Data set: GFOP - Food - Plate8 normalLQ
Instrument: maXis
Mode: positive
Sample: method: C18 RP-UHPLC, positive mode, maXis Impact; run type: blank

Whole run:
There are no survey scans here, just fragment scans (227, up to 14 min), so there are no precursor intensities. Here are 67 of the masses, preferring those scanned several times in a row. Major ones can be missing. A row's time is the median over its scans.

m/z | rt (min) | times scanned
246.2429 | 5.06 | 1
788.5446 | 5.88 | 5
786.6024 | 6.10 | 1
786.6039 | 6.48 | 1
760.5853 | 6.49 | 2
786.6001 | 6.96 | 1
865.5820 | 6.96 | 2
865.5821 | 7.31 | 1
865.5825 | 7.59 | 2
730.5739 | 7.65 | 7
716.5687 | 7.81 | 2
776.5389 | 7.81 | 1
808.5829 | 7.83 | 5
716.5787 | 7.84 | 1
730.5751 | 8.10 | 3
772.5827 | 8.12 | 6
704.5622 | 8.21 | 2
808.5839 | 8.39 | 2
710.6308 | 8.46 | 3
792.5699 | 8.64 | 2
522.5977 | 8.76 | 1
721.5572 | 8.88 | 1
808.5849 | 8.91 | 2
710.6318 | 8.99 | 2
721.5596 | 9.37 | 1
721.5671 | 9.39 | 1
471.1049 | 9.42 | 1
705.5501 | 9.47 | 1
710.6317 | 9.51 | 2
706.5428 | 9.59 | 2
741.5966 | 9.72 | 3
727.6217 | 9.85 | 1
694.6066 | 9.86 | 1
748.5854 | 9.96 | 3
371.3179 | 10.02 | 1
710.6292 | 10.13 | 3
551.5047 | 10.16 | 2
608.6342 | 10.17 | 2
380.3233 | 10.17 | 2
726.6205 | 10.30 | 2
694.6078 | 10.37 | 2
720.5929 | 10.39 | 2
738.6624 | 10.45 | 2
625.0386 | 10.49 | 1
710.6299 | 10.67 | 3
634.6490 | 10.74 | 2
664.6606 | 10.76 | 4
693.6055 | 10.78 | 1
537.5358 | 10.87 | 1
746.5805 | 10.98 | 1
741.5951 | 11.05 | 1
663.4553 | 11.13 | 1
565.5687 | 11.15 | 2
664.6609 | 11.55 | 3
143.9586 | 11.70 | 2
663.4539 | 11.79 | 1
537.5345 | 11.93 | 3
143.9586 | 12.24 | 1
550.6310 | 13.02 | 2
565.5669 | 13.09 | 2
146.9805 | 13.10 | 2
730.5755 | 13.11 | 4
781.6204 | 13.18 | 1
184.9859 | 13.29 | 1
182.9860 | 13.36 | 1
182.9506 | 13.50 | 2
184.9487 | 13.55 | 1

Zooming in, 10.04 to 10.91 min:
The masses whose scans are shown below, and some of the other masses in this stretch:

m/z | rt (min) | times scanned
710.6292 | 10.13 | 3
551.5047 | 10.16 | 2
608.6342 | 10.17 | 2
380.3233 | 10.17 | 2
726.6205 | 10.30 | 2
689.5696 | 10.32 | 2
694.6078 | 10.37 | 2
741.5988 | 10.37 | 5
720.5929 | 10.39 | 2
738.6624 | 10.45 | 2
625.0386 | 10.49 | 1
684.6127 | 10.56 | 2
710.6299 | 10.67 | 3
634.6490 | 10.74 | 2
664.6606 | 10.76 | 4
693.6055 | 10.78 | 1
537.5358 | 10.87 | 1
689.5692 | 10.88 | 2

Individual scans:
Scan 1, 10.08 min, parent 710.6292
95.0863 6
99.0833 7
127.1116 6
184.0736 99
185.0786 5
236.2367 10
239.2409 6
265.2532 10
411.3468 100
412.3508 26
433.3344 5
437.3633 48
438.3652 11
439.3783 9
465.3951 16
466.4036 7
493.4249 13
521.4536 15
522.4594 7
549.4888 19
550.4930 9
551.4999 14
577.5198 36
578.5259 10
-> Lipid: TG 40:1 (C43H80O6, [M+NH4]+).
Peak formulas, by exact mass: 577.5198: C37H69O4+; 549.4888: C35H65O4+; 521.4536: C33H61O4+; 493.4249: C31H57O4+; 465.3951: C29H53O4+; 439.3783: C27H51O4+; 437.3633: C27H49O4+; 411.3468: C25H47O4+; 265.2532: C18H33O+; 236.2367: C16H30N+; 127.1116: C8H15O+; 95.0863: C7H11+

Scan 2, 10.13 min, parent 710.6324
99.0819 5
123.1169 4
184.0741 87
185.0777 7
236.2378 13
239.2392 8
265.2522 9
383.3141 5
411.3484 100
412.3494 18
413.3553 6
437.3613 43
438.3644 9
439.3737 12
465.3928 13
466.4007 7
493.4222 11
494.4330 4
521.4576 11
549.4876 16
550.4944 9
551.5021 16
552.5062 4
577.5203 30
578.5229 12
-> [M+NH4]+ of TG 40:1, C43H80O6 (rule-based lipid annotation).
Peak formulas, by exact mass: 577.5203: C37H69O4+; 551.5021: C35H67O4+; 549.4876: C35H65O4+; 521.4576: C33H61O4+; 465.3928: C29H53O4+; 437.3613: C27H49O4+; 411.3484: C25H47O4+; 383.3141: C23H43O4+; 265.2522: C18H33O+; 236.2378: C16H30N+; 123.1169: C9H15+

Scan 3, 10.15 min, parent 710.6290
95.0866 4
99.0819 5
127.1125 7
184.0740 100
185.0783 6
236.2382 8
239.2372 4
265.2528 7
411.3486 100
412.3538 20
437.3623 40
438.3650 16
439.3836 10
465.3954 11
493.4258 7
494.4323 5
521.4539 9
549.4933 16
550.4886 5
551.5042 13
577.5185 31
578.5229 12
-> triacylglycerol; TG 40:1; C43H80O6; [M+NH4]+.
Peak formulas, by exact mass: 577.5185: C37H69O4+; 551.5042: C35H67O4+; 521.4539: C33H61O4+; 493.4258: C31H57O4+; 465.3954: C29H53O4+; 437.3623: C27H49O4+; 411.3486: C25H47O4+; 265.2528: C18H33O+; 239.2372: C16H31O+; 236.2382: C16H30N+; 127.1125: C8H15O+

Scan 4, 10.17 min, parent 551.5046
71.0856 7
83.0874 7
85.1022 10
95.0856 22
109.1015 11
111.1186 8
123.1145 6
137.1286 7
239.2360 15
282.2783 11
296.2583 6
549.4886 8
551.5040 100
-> Ion formula probably C35H67O4+. This spectrum alone may not be enough to confirm it.

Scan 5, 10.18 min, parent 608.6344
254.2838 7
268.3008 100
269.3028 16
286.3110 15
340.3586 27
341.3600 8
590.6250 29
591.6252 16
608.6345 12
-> Ion C40H82NO2+, likely [M+H]+ of C40H81NO2; structure open.
Peak formulas, by exact mass: 608.6345: C40H82NO2+ (precursor); 590.6250: C40H80NO+ (loss of H2O); 340.3586: C22H46NO+; 286.3110: C18H40NO+; 268.3008: C18H38N+; 254.2838: C17H36N+
Candidates for C40H81NO2 [M+H]+, with the chance of each: N-[(2S,3R)-3-hydroxyoctadecan-2-yl]docosanamide, CCCCCCCCCCCCCCCCCCCCCC(=O)NC(C)C(O)CCCCCCCCCCCCCCC: 22%; CCCCCCCCCCCCCCCCCCCCCC(=O)NC(CO)CCCCCCCCCCCCCCCC (in silico): 3%; something else: 75%

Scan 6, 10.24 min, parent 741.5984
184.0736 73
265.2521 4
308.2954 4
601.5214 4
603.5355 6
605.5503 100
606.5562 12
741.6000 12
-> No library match. Ranked ion formulas (unconfirmed): C42H81N2O8+ 0.12.

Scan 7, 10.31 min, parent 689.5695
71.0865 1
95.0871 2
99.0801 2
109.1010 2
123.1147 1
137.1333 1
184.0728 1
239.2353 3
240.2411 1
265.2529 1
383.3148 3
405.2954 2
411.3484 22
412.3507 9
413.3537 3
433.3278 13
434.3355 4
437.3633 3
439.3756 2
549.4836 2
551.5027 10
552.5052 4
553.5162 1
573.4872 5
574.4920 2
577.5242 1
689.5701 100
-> Ion C41H78NaO6+, likely [M+Na]+ of C41H78O6; structure open.
Peak formulas, by exact mass: 689.5701: C41H78NaO6+ (precursor); 573.4872: C35H66NaO4+; 553.5162: C35H69O4+; 549.4836: C33H66NaO4+; 439.3756: C25H52NaO4+; 437.3633: C27H49O4+; 433.3278: C25H46NaO4+; 411.3484: C25H47O4+; 405.2954: C23H42NaO4+; 265.2529: C18H33O+; 137.1333: C10H17+; 109.1010: C8H13+; 99.0801: C6H11O+; 71.0865: C5H11+

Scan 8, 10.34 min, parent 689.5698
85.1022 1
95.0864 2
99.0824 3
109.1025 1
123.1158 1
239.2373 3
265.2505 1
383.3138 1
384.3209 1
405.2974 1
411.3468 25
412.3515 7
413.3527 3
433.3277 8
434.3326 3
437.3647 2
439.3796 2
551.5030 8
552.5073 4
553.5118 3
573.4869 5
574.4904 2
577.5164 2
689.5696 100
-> Ion C41H78NaO6+, likely [M+Na]+ of C41H78O6; structure open.
Peak formulas, by exact mass: 689.5696: C41H78NaO6+ (precursor); 573.4869: C35H66NaO4+; 439.3796: C27H51O4+; 437.3647: C27H49O4+; 433.3277: C25H46NaO4+; 411.3468: C25H47O4+; 405.2974: C23H42NaO4+; 265.2505: C16H34NaO+; 239.2373: C16H31O+; 123.1158: C9H15+; 95.0864: C7H11+

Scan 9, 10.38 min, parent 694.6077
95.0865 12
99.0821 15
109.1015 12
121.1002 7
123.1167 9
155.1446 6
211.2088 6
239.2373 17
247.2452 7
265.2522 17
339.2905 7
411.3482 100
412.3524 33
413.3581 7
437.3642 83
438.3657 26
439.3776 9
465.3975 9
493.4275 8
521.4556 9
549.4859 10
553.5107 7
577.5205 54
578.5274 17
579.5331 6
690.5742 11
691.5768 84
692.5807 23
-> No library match. No formula scored well.

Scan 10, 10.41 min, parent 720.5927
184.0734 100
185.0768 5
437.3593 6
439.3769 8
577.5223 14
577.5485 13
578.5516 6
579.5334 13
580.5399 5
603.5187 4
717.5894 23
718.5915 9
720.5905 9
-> Lipid: PC O-32:0 (C40H82NO7P, [M+H]+).
Peak formulas, by exact mass: 720.5905: C40H83NO7P+ (precursor); 579.5334: C37H71O4+; 439.3769: C27H51O4+

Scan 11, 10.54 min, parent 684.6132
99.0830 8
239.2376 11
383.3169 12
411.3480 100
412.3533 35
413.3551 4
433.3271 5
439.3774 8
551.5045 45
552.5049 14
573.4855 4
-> Lipid: TG 38:0 (C41H78O6, [M+NH4]+). Sum composition; the individual chains are not resolved.
Peak formulas, by exact mass: 551.5045: C35H67O4+; 439.3774: C27H51O4+; 411.3480: C25H47O4+; 383.3169: C23H43O4+; 239.2376: C16H31O+

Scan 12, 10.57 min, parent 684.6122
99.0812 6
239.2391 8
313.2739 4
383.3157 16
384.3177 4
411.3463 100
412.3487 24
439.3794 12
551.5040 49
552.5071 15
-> Lipid: TG 38:0 (C41H78O6, [M+NH4]+).
Peak formulas, by exact mass: 551.5040: C35H67O4+; 439.3794: C27H51O4+; 411.3463: C25H47O4+; 383.3157: C23H43O4+; 313.2739: C19H37O3+; 99.0812: C6H11O+

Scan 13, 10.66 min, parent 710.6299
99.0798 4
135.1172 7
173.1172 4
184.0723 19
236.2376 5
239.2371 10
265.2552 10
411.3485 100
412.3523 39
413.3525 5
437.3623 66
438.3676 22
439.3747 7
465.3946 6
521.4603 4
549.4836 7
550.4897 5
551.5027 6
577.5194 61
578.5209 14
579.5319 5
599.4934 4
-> Lipid: TG 40:1 (C43H80O6, [M+NH4]+). Only the total of carbons and double bonds is known.
Peak formulas, by exact mass: 579.5319: C37H71O4+; 577.5194: C37H69O4+; 551.5027: C35H67O4+; 465.3946: C29H53O4+; 437.3623: C27H49O4+; 411.3485: C25H47O4+; 239.2371: C16H31O+; 236.2376: C16H30N+; 173.1172: C9H17O3+; 135.1172: C10H15+; 99.0798: C6H11O+

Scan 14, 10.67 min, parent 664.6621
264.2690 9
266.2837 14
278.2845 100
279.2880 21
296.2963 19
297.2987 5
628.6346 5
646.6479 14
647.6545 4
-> Ion C43H86NO3+, likely [M+H]+ of C43H85NO3; structure open.
Peak formulas, by exact mass: 646.6479: C43H84NO2+ (loss of H2O); 296.2963: C19H38NO+; 278.2845: C19H36N+; 266.2837: C18H36N+; 264.2690: C18H34N+

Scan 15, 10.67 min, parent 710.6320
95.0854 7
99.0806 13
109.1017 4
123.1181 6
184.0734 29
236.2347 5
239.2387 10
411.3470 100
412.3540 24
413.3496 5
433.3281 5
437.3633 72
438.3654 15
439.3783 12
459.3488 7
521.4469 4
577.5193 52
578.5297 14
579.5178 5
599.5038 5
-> [M+NH4]+ of TG 40:1, C43H80O6 (rule-based lipid annotation).
Peak formulas, by exact mass: 578.5297: C40H68NO+; 577.5193: C37H69O4+; 439.3783: C27H51O4+; 437.3633: C27H49O4+; 411.3470: C25H47O4+; 109.1017: C8H13+; 99.0806: C6H11O+; 95.0854: C7H11+

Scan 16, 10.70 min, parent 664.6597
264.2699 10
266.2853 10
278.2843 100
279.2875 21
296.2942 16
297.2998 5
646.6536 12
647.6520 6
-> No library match. Ranked ion formulas (unconfirmed): C43H86NO3+ 0.78. If right, neutral C43H85NO3, [M+H]+. Assuming C43H86NO3+: assigned product ions: 296.2942 C19H38NO+, 278.2843 C19H36N+, 266.2853 C18H36N+, 264.2699 C18H34N+.

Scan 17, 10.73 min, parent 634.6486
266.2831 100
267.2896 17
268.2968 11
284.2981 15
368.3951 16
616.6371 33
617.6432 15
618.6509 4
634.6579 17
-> The ion is C42H84NO2+. This scan alone may not settle the call.
Peak formulas, by exact mass: 616.6371: C42H82NO+ (loss of H2O); 266.2831: C18H36N+

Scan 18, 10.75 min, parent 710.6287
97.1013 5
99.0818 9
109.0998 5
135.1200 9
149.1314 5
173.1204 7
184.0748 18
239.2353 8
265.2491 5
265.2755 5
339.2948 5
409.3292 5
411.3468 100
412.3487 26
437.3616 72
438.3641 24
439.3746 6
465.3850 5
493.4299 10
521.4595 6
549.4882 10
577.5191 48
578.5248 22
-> triacylglycerol; TG 40:1; C43H80O6; [M+NH4]+.
Peak formulas, by exact mass: 577.5191: C37H69O4+; 549.4882: C35H65O4+; 437.3616: C27H49O4+; 411.3468: C25H47O4+; 409.3292: C25H45O4+; 97.1013: C7H13+

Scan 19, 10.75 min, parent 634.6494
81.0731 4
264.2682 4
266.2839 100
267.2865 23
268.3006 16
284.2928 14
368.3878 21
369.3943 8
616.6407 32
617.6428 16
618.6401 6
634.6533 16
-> Ion C42H84NO2+, likely [M+H]+ of C42H83NO2; structure open.
Peak formulas, by exact mass: 634.6533: C42H84NO2+ (precursor); 616.6407: C42H82NO+ (loss of H2O); 368.3878: C24H50NO+; 268.3006: C18H38N+; 266.2839: C18H36N+; 264.2682: C18H34N+

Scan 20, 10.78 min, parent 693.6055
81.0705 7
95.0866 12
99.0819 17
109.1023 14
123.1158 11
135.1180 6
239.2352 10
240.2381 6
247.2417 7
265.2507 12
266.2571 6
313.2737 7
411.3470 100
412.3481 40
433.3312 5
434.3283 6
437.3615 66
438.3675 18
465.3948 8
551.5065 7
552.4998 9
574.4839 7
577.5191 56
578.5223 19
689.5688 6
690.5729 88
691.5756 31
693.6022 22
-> Ion C43H81O6+, likely [M+H]+ of C43H80O6; structure open.

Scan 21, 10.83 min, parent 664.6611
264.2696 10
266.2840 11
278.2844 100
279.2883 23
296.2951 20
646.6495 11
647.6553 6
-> Ion C43H86NO3+, likely [M+H]+ of C43H85NO3; structure open.
Peak formulas, by exact mass: 646.6495: C43H84NO2+ (loss of H2O); 296.2951: C19H38NO+; 278.2844: C19H36N+; 266.2840: C18H36N+; 264.2696: C18H34N+

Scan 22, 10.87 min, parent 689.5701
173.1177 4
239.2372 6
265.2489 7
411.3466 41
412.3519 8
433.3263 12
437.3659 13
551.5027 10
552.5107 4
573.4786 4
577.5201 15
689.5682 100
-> Ion C41H78NaO6+, likely [M+Na]+ of C41H78O6; structure open.
Peak formulas, by exact mass: 689.5682: C41H78NaO6+ (precursor); 577.5201: C37H69O4+; 411.3466: C25H47O4+; 265.2489: C16H34NaO+; 239.2372: C16H31O+; 173.1177: C9H17O3+

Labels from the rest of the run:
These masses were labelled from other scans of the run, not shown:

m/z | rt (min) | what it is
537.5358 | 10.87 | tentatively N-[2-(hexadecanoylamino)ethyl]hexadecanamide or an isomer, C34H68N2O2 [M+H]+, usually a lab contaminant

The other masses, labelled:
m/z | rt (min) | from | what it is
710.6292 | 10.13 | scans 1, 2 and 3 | TG 40:1, C43H80O6 [M+NH4]+
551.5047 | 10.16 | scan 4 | tentatively C35H67O4+
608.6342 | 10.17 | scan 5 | probably C40H81NO2 [M+H]+
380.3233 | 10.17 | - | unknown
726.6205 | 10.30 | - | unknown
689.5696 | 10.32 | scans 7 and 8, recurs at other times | probably C41H78O6 [M+Na]+ (perhaps background, or a peak's tail)
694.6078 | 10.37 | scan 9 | unknown
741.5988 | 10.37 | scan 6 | unknown
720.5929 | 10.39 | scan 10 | PC O-32:0, C40H82NO7P [M+H]+
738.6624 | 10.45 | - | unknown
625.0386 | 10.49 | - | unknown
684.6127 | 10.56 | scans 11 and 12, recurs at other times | TG 38:0, C41H78O6 [M+NH4]+ (perhaps background, or a peak's tail)
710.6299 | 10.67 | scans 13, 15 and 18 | TG 40:1, C43H80O6 [M+NH4]+
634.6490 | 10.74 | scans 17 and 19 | probably C42H83NO2 [M+H]+
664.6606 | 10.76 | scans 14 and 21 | probably C43H85NO3 [M+H]+
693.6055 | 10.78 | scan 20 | probably C43H80O6 [M+H]+
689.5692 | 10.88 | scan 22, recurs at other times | probably C41H78O6 [M+Na]+ (perhaps background, or a peak's tail)